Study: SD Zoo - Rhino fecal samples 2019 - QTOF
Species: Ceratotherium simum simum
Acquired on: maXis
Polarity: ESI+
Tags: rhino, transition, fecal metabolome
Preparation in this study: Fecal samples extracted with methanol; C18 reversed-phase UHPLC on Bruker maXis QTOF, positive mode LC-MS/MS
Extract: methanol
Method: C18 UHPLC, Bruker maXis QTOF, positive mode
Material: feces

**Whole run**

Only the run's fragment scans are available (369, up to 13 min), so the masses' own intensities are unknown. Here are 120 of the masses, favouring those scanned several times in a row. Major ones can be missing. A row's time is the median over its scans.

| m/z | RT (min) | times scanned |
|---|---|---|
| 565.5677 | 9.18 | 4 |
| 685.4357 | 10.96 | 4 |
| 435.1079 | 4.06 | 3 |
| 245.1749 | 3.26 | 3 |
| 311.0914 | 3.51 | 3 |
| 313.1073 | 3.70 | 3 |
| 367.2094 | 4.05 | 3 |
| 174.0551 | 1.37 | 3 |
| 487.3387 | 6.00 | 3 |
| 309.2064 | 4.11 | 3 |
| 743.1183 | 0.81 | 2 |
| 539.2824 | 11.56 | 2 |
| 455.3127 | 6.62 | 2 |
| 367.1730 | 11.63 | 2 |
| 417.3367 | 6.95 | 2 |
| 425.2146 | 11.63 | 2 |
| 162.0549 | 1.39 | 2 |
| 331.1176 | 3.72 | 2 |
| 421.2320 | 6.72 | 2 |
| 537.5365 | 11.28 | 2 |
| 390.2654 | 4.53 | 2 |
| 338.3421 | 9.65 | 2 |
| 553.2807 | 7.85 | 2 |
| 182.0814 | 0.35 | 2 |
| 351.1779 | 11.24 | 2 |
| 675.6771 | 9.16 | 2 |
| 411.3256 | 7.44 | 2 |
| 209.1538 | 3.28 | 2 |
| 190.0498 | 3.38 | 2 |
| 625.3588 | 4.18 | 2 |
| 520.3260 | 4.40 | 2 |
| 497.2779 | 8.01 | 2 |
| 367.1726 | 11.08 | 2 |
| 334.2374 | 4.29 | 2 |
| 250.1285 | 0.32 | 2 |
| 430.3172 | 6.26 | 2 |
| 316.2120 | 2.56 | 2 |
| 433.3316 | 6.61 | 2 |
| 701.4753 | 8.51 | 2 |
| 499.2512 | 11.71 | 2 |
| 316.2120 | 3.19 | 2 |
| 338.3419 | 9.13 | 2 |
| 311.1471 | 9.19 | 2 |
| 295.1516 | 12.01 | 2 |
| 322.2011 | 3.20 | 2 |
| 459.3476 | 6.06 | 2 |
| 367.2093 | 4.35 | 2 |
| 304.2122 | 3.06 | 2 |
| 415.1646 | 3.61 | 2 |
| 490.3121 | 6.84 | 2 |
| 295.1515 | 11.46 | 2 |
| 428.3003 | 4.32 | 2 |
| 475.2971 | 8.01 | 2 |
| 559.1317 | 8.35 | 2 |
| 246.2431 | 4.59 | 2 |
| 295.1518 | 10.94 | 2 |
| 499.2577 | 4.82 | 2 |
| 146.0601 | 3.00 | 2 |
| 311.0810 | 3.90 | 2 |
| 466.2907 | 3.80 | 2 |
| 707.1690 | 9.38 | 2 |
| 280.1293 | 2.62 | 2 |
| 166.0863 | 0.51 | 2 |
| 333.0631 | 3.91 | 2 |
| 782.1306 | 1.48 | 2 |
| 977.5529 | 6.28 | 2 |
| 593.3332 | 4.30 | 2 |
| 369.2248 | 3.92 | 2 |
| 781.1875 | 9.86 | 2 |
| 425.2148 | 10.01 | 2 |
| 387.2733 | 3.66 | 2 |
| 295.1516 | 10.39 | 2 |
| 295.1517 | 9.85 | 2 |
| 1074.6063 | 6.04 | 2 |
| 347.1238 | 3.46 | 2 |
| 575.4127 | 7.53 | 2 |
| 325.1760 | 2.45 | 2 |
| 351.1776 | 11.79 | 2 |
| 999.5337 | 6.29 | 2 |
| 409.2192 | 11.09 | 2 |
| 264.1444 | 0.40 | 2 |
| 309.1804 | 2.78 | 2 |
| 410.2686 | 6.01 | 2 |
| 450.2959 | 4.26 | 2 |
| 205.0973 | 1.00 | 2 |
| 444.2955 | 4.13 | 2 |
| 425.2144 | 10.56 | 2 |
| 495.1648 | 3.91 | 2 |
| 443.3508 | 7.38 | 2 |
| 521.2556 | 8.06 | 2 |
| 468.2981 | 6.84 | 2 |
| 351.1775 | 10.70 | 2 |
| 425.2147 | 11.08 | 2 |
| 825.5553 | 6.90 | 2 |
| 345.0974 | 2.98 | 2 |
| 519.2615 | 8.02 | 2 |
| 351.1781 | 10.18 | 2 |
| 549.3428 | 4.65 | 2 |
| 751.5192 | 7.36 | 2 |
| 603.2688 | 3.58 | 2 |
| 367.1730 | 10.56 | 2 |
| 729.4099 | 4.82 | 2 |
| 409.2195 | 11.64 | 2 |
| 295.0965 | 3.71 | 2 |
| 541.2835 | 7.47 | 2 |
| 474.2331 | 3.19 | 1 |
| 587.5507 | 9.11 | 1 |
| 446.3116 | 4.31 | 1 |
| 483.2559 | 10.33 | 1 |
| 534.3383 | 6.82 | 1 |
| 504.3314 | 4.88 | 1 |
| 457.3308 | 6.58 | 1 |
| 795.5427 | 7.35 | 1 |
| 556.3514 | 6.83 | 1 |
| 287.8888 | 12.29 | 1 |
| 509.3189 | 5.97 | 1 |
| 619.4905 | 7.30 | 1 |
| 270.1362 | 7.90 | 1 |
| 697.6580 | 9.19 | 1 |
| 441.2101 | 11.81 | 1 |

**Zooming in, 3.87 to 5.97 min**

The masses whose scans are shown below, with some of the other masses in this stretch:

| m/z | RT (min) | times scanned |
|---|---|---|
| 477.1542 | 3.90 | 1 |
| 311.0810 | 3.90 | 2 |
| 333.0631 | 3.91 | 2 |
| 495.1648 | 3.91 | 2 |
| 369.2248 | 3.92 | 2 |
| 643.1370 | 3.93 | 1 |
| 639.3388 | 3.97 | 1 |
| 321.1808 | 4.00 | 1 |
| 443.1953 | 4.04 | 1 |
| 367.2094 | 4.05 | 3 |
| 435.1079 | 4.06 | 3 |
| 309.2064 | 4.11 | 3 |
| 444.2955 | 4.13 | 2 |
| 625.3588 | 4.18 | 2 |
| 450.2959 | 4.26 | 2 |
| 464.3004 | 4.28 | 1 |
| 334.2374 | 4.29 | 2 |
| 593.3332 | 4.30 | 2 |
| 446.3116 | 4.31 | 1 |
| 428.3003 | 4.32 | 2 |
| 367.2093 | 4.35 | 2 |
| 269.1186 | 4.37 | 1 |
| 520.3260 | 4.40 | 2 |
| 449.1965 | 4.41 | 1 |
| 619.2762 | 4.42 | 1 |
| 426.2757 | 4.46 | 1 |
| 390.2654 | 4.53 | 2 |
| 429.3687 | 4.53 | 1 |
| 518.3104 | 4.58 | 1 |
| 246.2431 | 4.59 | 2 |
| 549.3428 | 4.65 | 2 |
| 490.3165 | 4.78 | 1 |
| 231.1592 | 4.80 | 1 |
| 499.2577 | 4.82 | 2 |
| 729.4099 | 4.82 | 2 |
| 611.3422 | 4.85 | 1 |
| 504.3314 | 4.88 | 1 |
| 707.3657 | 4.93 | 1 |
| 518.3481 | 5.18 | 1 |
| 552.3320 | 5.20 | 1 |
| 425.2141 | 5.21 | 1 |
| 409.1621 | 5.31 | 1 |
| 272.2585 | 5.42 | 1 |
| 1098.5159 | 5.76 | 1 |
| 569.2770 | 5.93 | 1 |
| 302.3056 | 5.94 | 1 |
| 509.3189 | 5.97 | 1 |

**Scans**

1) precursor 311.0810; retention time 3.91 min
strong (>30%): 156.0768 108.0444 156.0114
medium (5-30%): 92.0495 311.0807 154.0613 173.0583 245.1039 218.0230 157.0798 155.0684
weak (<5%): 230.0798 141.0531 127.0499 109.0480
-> Likely Sulfadimethoxine, COc1cc(NS(=O)(=O)c2ccc(N)cc2)nc(OC)n1 (C12H14N4O4S, [M+H]+). Class: Benzene and substituted derivatives.
Peak assignments: 311.0807 precursor; 245.1039 C12H13N4O2+ (loss of H2O2S); 218.0230 C6H8N3O4S+ (loss of C6H7N); 173.0583 C9H7N3O+•; 156.0768 C6H10N3O2+; 156.0114 C6H6NO2S+; 154.0613 C6H8N3O2+; 108.0444 C6H6NO+; 92.0495 C6H6N+
Ranked candidates for C12H14N4O4S [M+H]+: Sulfadimethoxine, COc1cc(NS(=O)(=O)c2ccc(N)cc2)nc(OC)n1: 0.79; sulphamoprine, COc1cc(OC)nc(NS(=O)(=O)c2ccc(N)cc2)n1: 0.09; Sulfadoxine, COc1ncnc(NS(=O)(=O)c2ccc(N)cc2)c1OC: 0.05; something else: 0.07

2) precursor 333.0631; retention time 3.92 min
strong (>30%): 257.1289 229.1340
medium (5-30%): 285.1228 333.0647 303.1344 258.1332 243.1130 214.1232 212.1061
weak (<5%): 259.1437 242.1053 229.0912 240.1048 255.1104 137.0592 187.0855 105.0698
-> Appears at about the same time as scan 1, and together they fit one molecule, C12H14N4O4S, as [M+H]+ there and [M+Na]+ here. The ion is then C12H14N4NaO4S+.

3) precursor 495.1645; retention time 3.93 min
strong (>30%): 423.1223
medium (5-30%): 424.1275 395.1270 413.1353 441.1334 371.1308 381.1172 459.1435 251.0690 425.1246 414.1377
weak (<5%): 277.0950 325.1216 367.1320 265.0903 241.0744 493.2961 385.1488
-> Best ion formula, uncertain: C27H27O9+.
Peak assignments: 459.1435 C27H23O7+ (loss of 2 H2O); 441.1334 C27H21O6+ (loss of 3 H2O); 423.1223 C27H19O5+; 395.1270 C26H19O4+; 381.1172 C18H21O9+; 367.1320 C25H19O3+; 325.1216 C23H17O2+

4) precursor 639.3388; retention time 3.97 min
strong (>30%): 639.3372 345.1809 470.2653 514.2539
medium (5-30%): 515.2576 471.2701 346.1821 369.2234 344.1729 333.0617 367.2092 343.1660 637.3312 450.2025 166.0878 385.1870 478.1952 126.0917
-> Best ion formula, uncertain: C34H47N4O8+.
Peak assignments: 514.2539 C27H36N3O7+; 470.2653 C26H36N3O5+; 450.2025 C25H28N3O5+; 369.2234 C15H33N2O8+; 367.2092 C15H31N2O8+; 345.1809 C19H25N2O4+; 344.1729 C19H24N2O4+•; 343.1660 C19H23N2O4+; 126.0917 C7H12NO+

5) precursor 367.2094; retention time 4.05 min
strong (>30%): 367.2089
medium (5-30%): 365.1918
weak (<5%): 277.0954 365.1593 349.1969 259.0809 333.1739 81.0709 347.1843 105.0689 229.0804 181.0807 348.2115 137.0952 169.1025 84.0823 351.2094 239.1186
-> No annotation.

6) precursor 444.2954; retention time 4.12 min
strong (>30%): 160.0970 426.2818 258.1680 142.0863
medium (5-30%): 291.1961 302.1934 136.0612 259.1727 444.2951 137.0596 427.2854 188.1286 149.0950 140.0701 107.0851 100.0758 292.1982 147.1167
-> The ion is C23H42NO7+. This scan alone may not settle the call.
Peak assignments: 444.2951 precursor; 188.1286 C9H18NO3+; 160.0970 C7H14NO3+; 147.1167 C11H15+; 142.0863 C7H12NO2+; 140.0701 C7H10NO2+; 137.0596 C8H9O2+; 136.0612 C4H10NO4+; 107.0851 C8H11+; 100.0758 C5H10NO+

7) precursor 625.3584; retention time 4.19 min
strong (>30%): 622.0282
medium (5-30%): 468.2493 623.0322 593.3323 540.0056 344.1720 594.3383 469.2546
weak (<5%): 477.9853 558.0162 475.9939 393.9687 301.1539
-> The ion is C34H49N4O7+. This scan alone may not settle the call. Much of the strong signal is not assigned to this ion.

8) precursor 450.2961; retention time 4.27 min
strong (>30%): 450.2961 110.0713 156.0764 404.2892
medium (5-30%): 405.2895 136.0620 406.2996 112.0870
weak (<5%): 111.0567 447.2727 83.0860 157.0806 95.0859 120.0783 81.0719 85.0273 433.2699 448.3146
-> C24H40N3O5+; most likely C24H39N3O5 as [M+H]+. No structure assigned. Class: Carboxylic acids and derivatives.
Peak assignments: 450.2961 precursor; 433.2699 C24H37N2O5+ (loss of NH3); 404.2892 C23H38N3O3+ (loss of CH2O2); 156.0764 C6H10N3O2+; 112.0870 C5H10N3+; 110.0713 C5H8N3+; 95.0859 C7H11+; 83.0860 C6H11+

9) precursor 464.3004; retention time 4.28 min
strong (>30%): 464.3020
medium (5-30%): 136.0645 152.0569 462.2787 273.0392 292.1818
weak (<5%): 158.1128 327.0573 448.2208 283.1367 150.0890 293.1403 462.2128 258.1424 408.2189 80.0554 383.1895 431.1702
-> Best ion formula, uncertain: C26H42NO6+. This scan alone may not settle the call.

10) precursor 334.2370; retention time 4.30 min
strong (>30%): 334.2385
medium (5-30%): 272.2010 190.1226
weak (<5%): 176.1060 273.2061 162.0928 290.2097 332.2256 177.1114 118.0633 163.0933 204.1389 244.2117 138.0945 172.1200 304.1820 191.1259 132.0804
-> The ion is C20H32NO3+. This scan alone may not settle the call.

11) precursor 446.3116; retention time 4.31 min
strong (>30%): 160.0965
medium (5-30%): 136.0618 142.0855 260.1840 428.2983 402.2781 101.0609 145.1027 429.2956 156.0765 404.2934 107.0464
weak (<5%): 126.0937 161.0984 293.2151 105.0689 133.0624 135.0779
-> Best ion formula, uncertain: C23H44NO7+. Another ion of the same compound would help confirm this.
Peak assignments: 160.0965 C7H14NO3+; 142.0855 C7H12NO2+

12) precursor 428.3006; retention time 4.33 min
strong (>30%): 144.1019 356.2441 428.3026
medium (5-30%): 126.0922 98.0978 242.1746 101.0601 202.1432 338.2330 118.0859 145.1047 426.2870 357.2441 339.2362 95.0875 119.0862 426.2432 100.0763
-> Best ion formula, uncertain: C23H42NO6+.
Peak assignments: 428.3026 precursor; 357.2441 C23H33O3+; 356.2441 C19H34NO5+ (loss of C4H8O); 338.2330 C19H32NO4+ (loss of C4H10O2); 242.1746 C13H24NO3+; 202.1432 C10H20NO3+; 144.1019 C7H14NO2+; 126.0922 C7H12NO+; 119.0862 C9H11+; 118.0859 C5H12NO2+; 101.0601 C5H9O2+; 100.0763 C5H10NO+

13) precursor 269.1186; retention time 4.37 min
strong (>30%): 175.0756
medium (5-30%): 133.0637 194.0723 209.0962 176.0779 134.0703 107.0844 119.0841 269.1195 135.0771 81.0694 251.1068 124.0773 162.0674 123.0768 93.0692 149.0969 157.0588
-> Best ion formula, uncertain: C17H17O3+. This scan alone may not settle the call.
Peak assignments: 269.1195 precursor; 251.1068 C17H15O2+ (loss of H2O); 209.0962 C15H13O+ (loss of C2H4O2); 194.0723 C14H10O+•; 175.0756 C11H11O2+ (loss of C6H6O); 149.0969 C10H13O+; 93.0692 C7H9+; 81.0694 C6H9+
Ranked candidates for C17H18O4 [M+H-H2O]+: Diphenolic acid, CC(CCC(=O)O)(c1ccc(O)cc1)c1ccc(O)cc1: 0.19; something else: 0.81

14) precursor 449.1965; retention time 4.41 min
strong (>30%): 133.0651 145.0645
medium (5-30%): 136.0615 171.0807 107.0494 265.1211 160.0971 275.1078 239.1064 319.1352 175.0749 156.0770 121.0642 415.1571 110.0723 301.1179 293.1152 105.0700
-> C27H29O6+; most likely C27H28O6 as [M+H]+. No structure assigned.
Peak assignments: 275.1078 C19H15O2+; 239.1064 C16H15O2+; 175.0749 C11H11O2+; 171.0807 C12H11O+; 145.0645 C10H9O+; 133.0651 C9H9O+; 121.0642 C8H9O+; 107.0494 C7H7O+; 105.0700 C8H9+

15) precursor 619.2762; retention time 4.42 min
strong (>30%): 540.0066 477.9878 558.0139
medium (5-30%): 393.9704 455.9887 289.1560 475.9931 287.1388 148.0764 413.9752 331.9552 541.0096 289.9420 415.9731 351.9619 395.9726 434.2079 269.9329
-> The ion is C33H39N4O8+. This scan alone may not settle the call. Much of the strong signal is not assigned to this ion.

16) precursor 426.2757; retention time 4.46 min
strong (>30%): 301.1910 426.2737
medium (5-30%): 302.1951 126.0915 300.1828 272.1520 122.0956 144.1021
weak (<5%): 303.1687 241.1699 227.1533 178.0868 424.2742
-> Best ion formula, uncertain: C25H36N3O3+.
Peak assignments: 426.2737 precursor; 301.1910 C18H25N2O2+; 300.1828 C18H24N2O2+•; 241.1699 C16H21N2+; 227.1533 C15H19N2+; 144.1021 C7H14NO2+; 126.0915 C7H12NO+; 122.0956 C8H12N+

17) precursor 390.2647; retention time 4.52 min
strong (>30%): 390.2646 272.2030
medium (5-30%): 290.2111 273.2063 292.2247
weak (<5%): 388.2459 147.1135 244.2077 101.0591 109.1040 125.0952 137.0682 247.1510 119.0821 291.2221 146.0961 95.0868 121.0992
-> The ion is C23H36NO4+. This scan alone may not settle the call.

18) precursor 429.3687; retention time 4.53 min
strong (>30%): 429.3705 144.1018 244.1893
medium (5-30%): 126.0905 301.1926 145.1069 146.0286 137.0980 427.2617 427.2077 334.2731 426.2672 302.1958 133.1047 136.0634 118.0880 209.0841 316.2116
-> Low-mass fragments fit 144.1018 C7H14NO2+.

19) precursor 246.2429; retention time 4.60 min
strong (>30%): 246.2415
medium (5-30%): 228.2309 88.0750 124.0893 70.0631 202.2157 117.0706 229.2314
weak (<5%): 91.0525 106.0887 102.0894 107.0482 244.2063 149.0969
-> The ion is C14H32NO2+. This scan alone may not settle the call.

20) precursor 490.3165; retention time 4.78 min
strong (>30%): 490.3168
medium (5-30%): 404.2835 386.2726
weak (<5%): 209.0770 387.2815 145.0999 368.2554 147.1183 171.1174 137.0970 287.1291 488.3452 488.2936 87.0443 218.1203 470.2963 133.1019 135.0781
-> Best ion formula, uncertain: C28H44NO6+. This scan alone may not settle the call.

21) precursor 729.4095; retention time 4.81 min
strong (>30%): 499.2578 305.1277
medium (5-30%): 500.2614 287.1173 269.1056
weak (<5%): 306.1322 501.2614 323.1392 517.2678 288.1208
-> Tentative formulas, best first: C41H58N2NaO8+ 0.15.

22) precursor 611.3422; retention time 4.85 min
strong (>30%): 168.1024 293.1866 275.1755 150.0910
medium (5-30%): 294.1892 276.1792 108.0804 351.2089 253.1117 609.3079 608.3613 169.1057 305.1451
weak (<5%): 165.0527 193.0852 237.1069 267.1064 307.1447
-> C33H47N4O7+; most likely C33H46N4O7 as [M+H]+. No structure assigned. This scan alone may not settle the call.
Peak assignments: 305.1451 C11H21N4O6+; 293.1866 C16H25N2O3+; 275.1755 C16H23N2O2+; 193.0852 C11H13O3+; 168.1024 C9H14NO2+; 150.0910 C9H12NO+; 108.0804 C7H10N+

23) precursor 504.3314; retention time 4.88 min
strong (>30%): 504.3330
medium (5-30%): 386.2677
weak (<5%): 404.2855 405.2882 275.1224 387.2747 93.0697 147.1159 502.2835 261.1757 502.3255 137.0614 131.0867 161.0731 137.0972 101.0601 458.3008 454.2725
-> Low-mass fragments fit 101.0601 C5H9O2+, 93.0697 C7H9+.

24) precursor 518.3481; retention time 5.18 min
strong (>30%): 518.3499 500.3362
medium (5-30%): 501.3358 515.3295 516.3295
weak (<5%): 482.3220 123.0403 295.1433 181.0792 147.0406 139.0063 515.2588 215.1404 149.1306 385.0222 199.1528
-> Best ion formula, uncertain: C30H48NO6+.
Peak assignments: 518.3499 precursor; 500.3362 C30H46NO5+ (loss of H2O)

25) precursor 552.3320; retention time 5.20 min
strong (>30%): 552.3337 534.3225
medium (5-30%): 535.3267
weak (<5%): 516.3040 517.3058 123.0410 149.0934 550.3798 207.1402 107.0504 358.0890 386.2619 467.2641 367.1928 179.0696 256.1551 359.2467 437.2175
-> Best ion formula, uncertain: C33H46NO6+.
Peak assignments: 552.3337 precursor; 534.3225 C33H44NO5+ (loss of H2O); 256.1551 C13H22NO4+; 179.0696 C10H11O3+

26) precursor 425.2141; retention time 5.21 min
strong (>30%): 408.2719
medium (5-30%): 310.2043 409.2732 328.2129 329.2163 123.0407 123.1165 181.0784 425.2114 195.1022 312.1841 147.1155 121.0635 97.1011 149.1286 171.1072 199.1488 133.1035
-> Best ion formula, uncertain: C20H34NaO8+. This spectrum alone may not be enough to confirm it. Much of the strong signal is not assigned to this ion.

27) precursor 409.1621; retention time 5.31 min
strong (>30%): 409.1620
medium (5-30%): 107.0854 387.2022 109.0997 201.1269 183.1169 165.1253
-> Best ion formula, uncertain: C22H26NaO6+.
Peak assignments: 409.1620 precursor; 201.1269 C14H17O+; 183.1169 C14H15+; 165.1253 C9H18NaO+; 107.0854 C8H11+

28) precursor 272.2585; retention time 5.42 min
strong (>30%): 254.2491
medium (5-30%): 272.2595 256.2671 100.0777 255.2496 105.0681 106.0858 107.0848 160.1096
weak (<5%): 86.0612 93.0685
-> C16H34NO2+; most likely C16H33NO2 as [M+H]+. No structure assigned. This scan alone may not settle the call.
Peak assignments: 272.2595 precursor; 254.2491 C16H32NO+ (loss of H2O); 107.0848 C8H11+; 106.0858 C4H12NO2+

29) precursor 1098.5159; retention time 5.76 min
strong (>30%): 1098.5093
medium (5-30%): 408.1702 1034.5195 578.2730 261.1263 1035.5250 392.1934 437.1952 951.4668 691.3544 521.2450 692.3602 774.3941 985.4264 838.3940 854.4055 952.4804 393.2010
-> C56H76N9O10S2+; most likely C56H75N9O10S2 as [M+H]+. No structure assigned.
Peak assignments: 1098.5093 precursor; 1035.5250 C55H73N9O9S+•; 985.4264 C54H63N7O7S2+•
Ranked candidates for C56H75N9O10S2 [M+H]+: CCC(C)C1NC(=O)C(Cc2c[nH]c3ccccc23)NC(=O)C(Cc2ccccc2)NC(=O)C(Cc2ccccc2)NC(=O)C2CCCN2C(=O)C(CC[S+](C)[O-])NC(=O)C(CC(C)C)NC(=O)C(CC[S+](C)[O-])NC1=O: 0.31; Cyclolinopeptide G, CCC(C)C1NC(=O)C(Cc2c[nH]c3ccccc23)NC(=O)C(Cc2ccccc2)NC(=O)C(Cc2ccccc2)NC(=O)C2CCCN2C(=O)C(CC[S+](C)[O-])NC(=O)C(C(C)CC)NC(=O)C(CC[S+](C)[O-])NC1=O: 0.11; something else: 0.58

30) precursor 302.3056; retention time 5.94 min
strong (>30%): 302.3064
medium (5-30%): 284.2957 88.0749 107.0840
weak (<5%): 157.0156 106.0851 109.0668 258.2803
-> C18H40NO2+; most likely C18H39NO2 as [M+H]+. No structure assigned. This scan alone may not settle the call.
Peak assignments: 302.3064 precursor; 284.2957 C18H38NO+ (loss of H2O); 258.2803 C16H36NO+ (loss of C2H4O); 88.0749 C4H10NO+
Ranked candidates: 2,2'-(Tetradecylimino)diethanol, CCCCCCCCCCCCCCN(CCO)CCO as [M+H]+: 0.18; stearic acid, CCCCCCCCCCCCCCCCCC(=O)O as [M+NH4]+: 0.03; something else: 0.79

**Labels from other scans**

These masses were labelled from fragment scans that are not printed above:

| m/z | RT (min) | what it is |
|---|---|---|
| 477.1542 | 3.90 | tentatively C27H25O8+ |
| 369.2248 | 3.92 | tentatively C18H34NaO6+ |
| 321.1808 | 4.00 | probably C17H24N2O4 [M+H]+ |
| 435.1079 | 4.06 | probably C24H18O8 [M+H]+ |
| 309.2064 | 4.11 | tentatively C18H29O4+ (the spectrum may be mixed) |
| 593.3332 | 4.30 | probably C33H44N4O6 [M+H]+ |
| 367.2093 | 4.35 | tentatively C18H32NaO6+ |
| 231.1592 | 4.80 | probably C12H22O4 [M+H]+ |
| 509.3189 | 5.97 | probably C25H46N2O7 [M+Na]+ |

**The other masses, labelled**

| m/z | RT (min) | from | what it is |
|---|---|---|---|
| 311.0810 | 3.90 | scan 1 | likely Sulfadimethoxine, C12H14N4O4S [M+H]+, often an added standard |
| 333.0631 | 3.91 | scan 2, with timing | probably [M+Na]+ of the molecule that gives 311.0810 (likely Sulfadimethoxine), often an added standard |
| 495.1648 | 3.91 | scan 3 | tentatively C27H27O9+ |
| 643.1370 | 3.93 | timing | probably [2M+Na]+ of the molecule that gives 311.0810 (likely Sulfadimethoxine), often an added standard |
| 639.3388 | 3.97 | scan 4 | tentatively C34H47N4O8+ |
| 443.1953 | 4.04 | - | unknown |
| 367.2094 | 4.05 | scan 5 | unknown |
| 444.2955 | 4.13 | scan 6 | probably C23H42NO7+ |
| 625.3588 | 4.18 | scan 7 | probably C34H49N4O7+ (the spectrum may be mixed) |
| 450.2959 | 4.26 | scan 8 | probably C24H39N3O5 [M+H]+ |
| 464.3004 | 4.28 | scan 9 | tentatively C26H42NO6+ |
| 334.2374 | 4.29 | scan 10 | probably C20H32NO3+ |
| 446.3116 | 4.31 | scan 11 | tentatively C23H44NO7+ |
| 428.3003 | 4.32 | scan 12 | tentatively C23H42NO6+ |
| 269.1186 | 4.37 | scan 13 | tentatively C17H17O3+ |
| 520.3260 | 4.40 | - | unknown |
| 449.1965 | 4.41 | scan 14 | probably C27H28O6 [M+H]+ |
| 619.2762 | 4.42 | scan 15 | probably C33H39N4O8+ (the spectrum may be mixed) |
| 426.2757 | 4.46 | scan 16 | tentatively C25H36N3O3+ |
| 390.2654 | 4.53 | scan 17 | probably C23H36NO4+ |
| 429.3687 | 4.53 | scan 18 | unknown |
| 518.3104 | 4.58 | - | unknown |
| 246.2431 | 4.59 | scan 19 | probably C14H32NO2+ |
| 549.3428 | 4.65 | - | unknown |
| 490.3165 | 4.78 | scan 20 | tentatively C28H44NO6+ |
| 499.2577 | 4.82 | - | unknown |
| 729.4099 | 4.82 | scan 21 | unknown |
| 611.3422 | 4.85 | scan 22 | probably C33H46N4O7 [M+H]+ |
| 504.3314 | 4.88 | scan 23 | unknown |
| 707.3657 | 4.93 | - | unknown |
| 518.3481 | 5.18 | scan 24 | tentatively C30H48NO6+ |
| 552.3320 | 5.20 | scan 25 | tentatively C33H46NO6+ |
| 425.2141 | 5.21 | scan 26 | tentatively C20H34NaO8+ (the spectrum may be mixed) |
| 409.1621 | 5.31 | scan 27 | tentatively C22H26NaO6+ |
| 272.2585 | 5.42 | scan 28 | probably C16H33NO2 [M+H]+ |
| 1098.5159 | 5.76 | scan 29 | probably C56H75N9O10S2 [M+H]+ |
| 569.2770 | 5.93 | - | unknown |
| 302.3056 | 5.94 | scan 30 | probably C18H39NO2 [M+H]+ |

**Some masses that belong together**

- At 3.90 min, 3 masses probably come from one molecule, likely Sulfadimethoxine (C12H14N4O4S), often an added standard: 311.0810 [M+H]+, 333.0631 [M+Na]+ and 643.1370 [2M+Na]+.